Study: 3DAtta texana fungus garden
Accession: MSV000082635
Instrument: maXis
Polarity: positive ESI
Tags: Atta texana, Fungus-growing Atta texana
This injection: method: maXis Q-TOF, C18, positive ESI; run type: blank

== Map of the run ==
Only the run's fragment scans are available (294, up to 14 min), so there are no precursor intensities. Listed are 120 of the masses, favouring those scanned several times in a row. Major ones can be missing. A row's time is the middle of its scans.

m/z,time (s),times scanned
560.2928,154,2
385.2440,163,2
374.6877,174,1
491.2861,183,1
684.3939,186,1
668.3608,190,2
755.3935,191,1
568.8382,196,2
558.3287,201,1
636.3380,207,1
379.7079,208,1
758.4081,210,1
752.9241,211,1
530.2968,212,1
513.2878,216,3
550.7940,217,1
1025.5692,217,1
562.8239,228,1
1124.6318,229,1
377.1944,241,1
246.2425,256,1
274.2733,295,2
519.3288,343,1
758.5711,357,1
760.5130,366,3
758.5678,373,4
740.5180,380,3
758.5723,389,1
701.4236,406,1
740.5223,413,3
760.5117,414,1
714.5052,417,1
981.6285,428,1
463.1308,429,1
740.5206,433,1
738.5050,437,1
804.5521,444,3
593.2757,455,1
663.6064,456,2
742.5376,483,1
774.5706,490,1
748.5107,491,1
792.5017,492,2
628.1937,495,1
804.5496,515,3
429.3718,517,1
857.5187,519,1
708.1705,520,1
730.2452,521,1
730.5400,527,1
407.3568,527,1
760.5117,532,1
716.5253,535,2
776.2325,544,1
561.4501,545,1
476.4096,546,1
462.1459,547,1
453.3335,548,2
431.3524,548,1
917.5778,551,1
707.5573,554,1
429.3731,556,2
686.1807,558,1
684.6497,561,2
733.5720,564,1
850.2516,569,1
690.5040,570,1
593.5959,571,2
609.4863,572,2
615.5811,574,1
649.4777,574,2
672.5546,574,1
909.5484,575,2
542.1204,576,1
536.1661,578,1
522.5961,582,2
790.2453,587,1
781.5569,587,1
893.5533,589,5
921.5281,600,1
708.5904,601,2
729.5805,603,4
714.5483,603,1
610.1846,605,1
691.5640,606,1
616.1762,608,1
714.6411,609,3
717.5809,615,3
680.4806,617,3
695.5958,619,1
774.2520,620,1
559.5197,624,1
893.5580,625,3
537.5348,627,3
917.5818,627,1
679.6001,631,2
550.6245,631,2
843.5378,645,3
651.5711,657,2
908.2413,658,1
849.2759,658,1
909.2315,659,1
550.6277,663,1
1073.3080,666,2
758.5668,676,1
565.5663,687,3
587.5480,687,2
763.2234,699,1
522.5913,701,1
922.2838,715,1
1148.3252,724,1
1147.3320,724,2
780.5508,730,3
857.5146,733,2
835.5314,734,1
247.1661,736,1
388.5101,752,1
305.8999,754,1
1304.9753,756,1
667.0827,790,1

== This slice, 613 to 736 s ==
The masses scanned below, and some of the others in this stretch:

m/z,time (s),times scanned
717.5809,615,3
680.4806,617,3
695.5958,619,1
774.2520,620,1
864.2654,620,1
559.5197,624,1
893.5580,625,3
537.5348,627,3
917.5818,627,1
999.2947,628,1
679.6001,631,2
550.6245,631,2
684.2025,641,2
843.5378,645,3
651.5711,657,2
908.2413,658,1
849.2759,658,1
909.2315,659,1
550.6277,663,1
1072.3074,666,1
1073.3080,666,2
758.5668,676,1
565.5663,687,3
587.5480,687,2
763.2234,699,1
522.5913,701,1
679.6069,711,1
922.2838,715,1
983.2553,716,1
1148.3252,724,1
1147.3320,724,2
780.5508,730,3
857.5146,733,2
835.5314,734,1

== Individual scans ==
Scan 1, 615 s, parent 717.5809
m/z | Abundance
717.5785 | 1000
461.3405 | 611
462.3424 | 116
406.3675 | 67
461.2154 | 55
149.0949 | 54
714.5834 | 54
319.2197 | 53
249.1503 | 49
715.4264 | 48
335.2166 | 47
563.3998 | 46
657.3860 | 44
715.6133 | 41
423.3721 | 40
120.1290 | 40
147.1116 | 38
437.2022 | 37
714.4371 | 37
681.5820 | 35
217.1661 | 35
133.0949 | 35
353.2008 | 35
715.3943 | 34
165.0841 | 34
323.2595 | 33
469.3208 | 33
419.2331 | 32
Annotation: Ion formula probably C46H78NaO4+. Another ion of the same compound would help confirm this.
Fragment ions: 717.5785 precursor; 461.3405 C30H46NaO2+; 335.2166 C18H32NaO4+; 323.2595 C20H35O3+; 149.0949 C10H13O+

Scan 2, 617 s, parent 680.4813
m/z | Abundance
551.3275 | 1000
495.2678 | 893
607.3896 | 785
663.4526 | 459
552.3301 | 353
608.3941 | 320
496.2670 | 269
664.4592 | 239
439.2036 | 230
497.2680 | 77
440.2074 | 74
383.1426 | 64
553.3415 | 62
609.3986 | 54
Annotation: [M+NH4]+ of C42H63O4P, probably Tris(2,4-di-tert-butylphenyl)phosphate, CC(C)(C)c1ccc(OP(=O)(Oc2ccc(C(C)(C)C)cc2C(C)(C)C)Oc2ccc(C(C)(C)C)cc2C(C)(C)C)c(C(C)(C)C)c1.
Possible structures for C42H63O4P [M+NH4]+ (probability): 80% Tris(2,4-di-tert-butylphenyl)phosphate, CC(C)(C)c1ccc(OP(=O)(Oc2ccc(C(C)(C)C)cc2C(C)(C)C)Oc2ccc(C(C)(C)C)cc2C(C)(C)C)c(C(C)(C)C)c1; 20% none of these
Fragment ions: 664.4592 C42H65O4P+•; 663.4526 C42H64O4P+ loss of NH3; 607.3896 C38H56O4P+ loss of C4H11N; 553.3415 C34H50O4P+; 551.3275 C34H48O4P+; 495.2678 C30H40O4P+; 439.2036 C26H32O4P+

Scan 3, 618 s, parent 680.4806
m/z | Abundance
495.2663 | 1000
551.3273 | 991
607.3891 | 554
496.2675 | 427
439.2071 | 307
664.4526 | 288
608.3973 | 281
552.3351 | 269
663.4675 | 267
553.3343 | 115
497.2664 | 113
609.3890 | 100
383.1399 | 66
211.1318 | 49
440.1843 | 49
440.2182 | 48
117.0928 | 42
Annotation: [M+NH4]+ of C42H63O4P, probably Tris(2,4-di-tert-butylphenyl)phosphate, CC(C)(C)c1ccc(OP(=O)(Oc2ccc(C(C)(C)C)cc2C(C)(C)C)Oc2ccc(C(C)(C)C)cc2C(C)(C)C)c(C(C)(C)C)c1.
Possible structures for C42H63O4P [M+NH4]+ (probability): 77% Tris(2,4-di-tert-butylphenyl)phosphate, CC(C)(C)c1ccc(OP(=O)(Oc2ccc(C(C)(C)C)cc2C(C)(C)C)Oc2ccc(C(C)(C)C)cc2C(C)(C)C)c(C(C)(C)C)c1; 23% none of these
Fragment ions: 608.3973 C38H57O4P+•; 607.3891 C38H56O4P+ loss of C4H11N; 552.3351 C34H49O4P+•; 551.3273 C34H48O4P+; 497.2664 C29H40NO4P+•; 495.2663 C30H40O4P+; 383.1399 C22H24O4P+

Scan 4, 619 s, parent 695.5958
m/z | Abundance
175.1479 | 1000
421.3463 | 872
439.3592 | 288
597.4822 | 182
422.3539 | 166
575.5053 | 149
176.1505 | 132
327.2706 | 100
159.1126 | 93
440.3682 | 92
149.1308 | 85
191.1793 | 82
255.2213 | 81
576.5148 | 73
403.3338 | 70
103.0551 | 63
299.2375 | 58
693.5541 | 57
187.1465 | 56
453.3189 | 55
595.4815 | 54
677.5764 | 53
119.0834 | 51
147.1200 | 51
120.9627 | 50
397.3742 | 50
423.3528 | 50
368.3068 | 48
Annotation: Ion formula probably C46H79O4+.
Fragment ions: 575.5053 C37H67O4+; 439.3592 C30H47O2+; 422.3539 C30H46O+•; 421.3463 C30H45O+; 299.2375 C21H31O+; 191.1793 C14H23+; 175.1479 C13H19+; 103.0551 C8H7+

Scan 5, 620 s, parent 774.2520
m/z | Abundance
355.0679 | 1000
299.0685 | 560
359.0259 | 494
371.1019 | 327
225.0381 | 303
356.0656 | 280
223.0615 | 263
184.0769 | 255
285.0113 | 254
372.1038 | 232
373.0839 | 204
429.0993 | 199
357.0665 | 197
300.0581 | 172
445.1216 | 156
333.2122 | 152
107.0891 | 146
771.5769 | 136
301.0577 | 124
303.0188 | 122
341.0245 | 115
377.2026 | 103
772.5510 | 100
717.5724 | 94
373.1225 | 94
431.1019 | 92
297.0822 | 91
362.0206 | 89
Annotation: Likely siloxane background ion. A better scan would help confirm this.

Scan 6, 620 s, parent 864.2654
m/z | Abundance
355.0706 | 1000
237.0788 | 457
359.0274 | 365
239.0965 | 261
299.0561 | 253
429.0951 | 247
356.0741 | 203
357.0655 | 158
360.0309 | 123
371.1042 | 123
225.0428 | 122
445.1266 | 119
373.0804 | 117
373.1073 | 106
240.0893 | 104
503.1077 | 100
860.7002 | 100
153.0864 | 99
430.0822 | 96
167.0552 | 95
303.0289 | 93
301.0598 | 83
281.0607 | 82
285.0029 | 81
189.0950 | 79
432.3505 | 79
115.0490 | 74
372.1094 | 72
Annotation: Likely siloxane background ion.

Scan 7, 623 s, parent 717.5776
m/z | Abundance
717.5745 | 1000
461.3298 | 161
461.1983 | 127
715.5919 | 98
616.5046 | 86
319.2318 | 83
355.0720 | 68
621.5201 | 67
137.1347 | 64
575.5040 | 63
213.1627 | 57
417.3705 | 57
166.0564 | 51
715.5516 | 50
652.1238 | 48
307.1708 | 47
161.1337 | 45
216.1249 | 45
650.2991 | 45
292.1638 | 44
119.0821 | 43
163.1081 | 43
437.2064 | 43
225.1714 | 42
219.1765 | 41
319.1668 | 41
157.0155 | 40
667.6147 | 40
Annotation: Ion formula probably C46H78NaO4+. Another ion of the same compound would help confirm this.

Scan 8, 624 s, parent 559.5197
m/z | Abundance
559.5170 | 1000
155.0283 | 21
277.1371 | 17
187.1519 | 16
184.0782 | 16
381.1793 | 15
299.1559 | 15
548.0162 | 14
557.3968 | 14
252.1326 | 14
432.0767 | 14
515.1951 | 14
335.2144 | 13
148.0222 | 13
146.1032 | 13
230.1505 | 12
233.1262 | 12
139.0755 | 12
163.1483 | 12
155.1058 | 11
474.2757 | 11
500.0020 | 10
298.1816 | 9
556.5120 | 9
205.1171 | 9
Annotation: The ion is C34H68N2NaO2+. Another ion of the same compound would help confirm this.

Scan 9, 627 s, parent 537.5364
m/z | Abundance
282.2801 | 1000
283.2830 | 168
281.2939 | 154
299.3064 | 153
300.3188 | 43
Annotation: Ranked ion formulas (unconfirmed): C34H69N2O2+ 0.34.

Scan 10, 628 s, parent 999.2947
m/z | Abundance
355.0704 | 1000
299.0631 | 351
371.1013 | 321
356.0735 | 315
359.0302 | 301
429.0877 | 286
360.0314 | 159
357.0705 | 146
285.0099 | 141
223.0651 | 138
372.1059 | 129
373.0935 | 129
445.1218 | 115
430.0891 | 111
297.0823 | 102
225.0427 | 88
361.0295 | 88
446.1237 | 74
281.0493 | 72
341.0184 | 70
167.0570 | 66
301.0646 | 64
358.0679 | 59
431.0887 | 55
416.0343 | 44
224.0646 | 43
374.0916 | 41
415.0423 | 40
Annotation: Likely siloxane background ion.

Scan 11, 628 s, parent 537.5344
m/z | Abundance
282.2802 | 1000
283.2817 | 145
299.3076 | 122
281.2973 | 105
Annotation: Ranked ion formulas (unconfirmed): C34H69N2O2+ 0.20.

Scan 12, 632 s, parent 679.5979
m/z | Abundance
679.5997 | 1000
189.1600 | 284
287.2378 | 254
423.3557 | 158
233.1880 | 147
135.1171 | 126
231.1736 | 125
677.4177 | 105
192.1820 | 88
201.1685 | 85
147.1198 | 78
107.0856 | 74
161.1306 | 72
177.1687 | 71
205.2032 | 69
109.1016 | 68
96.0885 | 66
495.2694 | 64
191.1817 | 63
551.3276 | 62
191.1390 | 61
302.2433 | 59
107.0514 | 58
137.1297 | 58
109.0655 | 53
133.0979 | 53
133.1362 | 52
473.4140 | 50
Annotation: Fragments with one fitting formula: 135.1171 C10H15+, 109.1016 C8H13+, 109.0655 C7H9O+, 107.0856 C8H11+.

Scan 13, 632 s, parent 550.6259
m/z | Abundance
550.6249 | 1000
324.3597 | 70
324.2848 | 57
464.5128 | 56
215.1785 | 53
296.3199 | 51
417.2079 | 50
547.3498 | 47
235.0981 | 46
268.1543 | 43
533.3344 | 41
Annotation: Ion formula probably C38H80N+.

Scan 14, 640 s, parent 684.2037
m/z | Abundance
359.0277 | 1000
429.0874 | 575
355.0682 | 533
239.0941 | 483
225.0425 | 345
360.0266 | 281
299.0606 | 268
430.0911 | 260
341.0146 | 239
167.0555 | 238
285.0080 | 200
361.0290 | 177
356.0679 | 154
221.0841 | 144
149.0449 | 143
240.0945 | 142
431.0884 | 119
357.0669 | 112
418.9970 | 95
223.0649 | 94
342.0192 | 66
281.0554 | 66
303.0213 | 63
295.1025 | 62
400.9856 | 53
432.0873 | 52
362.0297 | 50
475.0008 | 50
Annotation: Likely siloxane background ion.

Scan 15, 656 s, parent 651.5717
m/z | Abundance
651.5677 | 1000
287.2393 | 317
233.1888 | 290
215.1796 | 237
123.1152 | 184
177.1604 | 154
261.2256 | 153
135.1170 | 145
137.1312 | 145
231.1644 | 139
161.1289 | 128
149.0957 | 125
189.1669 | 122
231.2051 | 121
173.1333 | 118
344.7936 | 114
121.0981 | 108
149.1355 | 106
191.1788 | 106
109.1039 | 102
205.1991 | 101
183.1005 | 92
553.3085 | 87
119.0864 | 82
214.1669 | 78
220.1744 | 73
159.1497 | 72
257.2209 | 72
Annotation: Fragments with one fitting formula: 173.1333 C13H17+, 159.1497 C8H19N2O+, 135.1170 C10H15+, 119.0864 C9H11+.

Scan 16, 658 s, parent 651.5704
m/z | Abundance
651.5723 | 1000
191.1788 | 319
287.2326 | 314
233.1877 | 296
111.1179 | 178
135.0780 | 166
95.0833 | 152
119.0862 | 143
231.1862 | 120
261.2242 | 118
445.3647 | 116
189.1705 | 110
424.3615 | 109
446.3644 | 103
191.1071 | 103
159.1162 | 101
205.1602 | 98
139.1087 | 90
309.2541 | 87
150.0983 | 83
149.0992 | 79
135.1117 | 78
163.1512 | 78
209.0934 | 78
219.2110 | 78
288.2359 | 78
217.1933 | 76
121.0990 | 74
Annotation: Fragments with one fitting formula: 159.1162 C12H15+, 135.1117 C5H15N2O2+, 119.0862 C9H11+.

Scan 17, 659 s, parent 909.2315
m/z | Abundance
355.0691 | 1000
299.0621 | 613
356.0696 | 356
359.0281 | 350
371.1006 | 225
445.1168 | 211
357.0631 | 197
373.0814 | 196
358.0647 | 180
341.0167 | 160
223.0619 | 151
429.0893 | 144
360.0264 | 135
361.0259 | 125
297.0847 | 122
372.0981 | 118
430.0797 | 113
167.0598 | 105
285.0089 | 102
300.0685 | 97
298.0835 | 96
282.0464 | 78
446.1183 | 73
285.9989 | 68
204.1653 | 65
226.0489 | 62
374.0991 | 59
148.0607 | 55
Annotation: Likely siloxane background ion.

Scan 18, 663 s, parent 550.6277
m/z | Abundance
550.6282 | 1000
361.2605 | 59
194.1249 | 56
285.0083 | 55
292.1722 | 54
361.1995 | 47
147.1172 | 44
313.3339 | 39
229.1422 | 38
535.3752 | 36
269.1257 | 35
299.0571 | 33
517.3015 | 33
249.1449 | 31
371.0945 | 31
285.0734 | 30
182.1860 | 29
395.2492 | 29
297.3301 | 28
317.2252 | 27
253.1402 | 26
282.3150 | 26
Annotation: Ion formula probably C38H80N+.

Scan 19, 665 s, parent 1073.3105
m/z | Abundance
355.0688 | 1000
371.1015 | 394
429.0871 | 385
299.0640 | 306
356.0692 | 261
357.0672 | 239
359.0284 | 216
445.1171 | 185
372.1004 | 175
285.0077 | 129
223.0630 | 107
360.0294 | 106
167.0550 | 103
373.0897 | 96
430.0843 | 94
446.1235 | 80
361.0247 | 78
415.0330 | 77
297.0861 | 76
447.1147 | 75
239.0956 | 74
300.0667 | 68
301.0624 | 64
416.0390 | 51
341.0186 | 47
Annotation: Likely siloxane background ion.

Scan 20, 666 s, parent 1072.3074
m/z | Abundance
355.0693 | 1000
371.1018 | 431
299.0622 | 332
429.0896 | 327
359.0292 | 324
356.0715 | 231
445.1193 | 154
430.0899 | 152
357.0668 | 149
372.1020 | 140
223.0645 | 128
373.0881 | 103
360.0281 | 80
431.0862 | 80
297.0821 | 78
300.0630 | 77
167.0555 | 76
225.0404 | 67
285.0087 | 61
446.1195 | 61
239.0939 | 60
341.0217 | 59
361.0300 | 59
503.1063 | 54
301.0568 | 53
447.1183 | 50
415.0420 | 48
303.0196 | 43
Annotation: Likely siloxane background ion.

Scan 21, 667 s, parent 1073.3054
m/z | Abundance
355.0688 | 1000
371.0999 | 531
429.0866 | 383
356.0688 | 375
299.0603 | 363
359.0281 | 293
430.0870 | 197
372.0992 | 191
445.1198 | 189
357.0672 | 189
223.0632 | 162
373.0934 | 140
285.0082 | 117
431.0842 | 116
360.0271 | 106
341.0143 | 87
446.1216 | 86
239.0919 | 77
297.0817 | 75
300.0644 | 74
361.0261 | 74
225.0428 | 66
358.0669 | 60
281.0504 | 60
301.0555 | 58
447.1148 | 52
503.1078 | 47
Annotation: Likely siloxane background ion.

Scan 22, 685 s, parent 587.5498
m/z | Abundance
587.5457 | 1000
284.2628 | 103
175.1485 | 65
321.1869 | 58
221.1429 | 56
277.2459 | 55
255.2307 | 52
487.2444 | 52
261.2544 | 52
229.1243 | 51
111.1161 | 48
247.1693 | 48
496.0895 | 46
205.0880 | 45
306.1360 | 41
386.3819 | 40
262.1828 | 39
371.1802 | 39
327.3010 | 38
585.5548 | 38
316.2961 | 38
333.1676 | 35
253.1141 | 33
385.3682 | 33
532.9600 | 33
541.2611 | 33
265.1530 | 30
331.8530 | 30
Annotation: The ion is C36H72N2NaO2+. Another ion of the same compound would help confirm this.

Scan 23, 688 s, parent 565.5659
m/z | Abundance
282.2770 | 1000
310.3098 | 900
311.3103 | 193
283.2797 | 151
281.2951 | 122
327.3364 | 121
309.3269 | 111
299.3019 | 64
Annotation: Tentatively N-[2-(hexadecanoylamino)ethyl]octadecanamide, CCCCCCCCCCCCCCCCCC(=O)NCCNC(=O)CCCCCCCCCCCCCCC or a related isomer (C36H72N2O2, [M+H]+).
Fragment ions: 327.3364 C20H43N2O+; 310.3098 C20H40NO+; 309.3269 C20H41N2+; 282.2770 C18H36NO+; 281.2951 C18H37N2+

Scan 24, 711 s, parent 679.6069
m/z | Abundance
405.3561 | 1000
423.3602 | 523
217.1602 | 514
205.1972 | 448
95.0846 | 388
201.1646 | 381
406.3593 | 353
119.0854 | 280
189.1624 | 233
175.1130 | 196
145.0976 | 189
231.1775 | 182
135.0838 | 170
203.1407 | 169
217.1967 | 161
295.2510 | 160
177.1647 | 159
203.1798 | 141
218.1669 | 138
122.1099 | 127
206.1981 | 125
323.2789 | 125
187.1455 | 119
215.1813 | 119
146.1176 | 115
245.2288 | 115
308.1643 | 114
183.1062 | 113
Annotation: Fragments with one fitting formula: 146.1176 C7H16NO2+, 119.0854 C9H11+, 95.0846 C7H11+.

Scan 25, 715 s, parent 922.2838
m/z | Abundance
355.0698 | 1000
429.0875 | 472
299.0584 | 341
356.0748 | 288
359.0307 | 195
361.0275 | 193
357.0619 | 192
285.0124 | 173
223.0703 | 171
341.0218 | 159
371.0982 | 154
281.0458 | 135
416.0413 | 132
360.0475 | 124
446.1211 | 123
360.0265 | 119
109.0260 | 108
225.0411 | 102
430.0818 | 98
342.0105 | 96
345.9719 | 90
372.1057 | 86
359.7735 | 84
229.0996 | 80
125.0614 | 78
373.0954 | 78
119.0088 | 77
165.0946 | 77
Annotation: Likely siloxane background ion. A better scan would help confirm this.

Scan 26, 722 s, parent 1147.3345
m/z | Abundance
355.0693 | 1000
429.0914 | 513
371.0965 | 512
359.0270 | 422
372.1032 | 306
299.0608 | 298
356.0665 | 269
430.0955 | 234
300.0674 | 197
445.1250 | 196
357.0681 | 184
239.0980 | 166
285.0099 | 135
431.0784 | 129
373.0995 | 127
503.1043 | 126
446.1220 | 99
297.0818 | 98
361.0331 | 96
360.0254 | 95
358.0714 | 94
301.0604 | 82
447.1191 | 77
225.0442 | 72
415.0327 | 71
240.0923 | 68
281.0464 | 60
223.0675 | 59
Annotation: Likely siloxane background ion.

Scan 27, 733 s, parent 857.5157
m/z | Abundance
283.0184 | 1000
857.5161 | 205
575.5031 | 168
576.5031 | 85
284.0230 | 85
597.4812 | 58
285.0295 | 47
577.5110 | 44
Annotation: C43H79NaO13P+; most likely C43H79O13P as [M+Na]+. No structure assigned.
Fragment ions: 857.5161 precursor; 283.0184 C6H13NaO9P+

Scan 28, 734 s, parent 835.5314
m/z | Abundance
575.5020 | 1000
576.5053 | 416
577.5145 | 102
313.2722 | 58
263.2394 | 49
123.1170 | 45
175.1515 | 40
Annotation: Appears at about the same time as scan 27, and the two masses fit one molecule, C43H79O13P, as [M+Na]+ there and [M+H]+ here. Tentatively the lipid PI 34:2 (C43H79O13P, [M+H]+).
Fragment ions: 577.5145 C37H69O4+; 575.5020 C37H67O4+; 313.2722 C19H37O3+; 123.1170 C9H15+

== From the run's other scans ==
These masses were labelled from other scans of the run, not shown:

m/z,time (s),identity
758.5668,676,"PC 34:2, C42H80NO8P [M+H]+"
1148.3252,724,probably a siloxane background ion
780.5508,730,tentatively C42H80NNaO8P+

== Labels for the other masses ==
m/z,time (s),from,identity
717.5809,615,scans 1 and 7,tentatively C46H78NaO4+
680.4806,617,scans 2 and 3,"likely Tris(2,4-di-tert-butylphenyl)phosphate, C42H63O4P [M+NH4]+, usually a lab contaminant"
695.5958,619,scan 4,tentatively C46H79O4+
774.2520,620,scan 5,probably a siloxane background ion
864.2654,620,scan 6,probably a siloxane background ion
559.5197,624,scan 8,probably C34H68N2NaO2+
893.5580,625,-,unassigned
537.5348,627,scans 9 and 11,unassigned
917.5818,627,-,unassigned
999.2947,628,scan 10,probably a siloxane background ion
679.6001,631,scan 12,unassigned
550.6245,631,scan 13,tentatively C38H80N+
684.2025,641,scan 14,probably a siloxane background ion
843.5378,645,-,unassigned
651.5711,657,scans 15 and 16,unassigned
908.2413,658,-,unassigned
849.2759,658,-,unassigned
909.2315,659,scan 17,probably a siloxane background ion
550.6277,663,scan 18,tentatively C38H80N+
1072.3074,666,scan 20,probably a siloxane background ion
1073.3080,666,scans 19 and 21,probably a siloxane background ion
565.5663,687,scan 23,"tentatively N-[2-(hexadecanoylamino)ethyl]octadecanamide or an isomer, C36H72N2O2 [M+H]+, usually a lab contaminant"
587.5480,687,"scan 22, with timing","probably [M+Na]+ of the molecule that gives 565.5663 (tentatively N-[2-(hexadecanoylamino)ethyl]octadecanamide or an isomer), usually a lab contaminant"
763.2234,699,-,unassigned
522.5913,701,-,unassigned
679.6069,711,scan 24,unassigned
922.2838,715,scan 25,probably a siloxane background ion
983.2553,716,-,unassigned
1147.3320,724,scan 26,probably a siloxane background ion
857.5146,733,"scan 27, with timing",probably [M+Na]+ of the molecule that gives 835.5314 (tentatively PI 34:2)
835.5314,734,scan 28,"tentatively PI 34:2, C43H79O13P [M+H]+"

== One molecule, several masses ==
- At 687 s, 2 masses probably come from one molecule, tentatively N-[2-(hexadecanoylamino)ethyl]octadecanamide or an isomer (C36H72N2O2), usually a lab contaminant: 565.5663 [M+H]+ and 587.5480 [M+Na]+.
- At 734 s, 2 masses probably come from one molecule, tentatively PI 34:2 (C43H79O13P): 835.5314 [M+H]+ and 857.5146 [M+Na]+.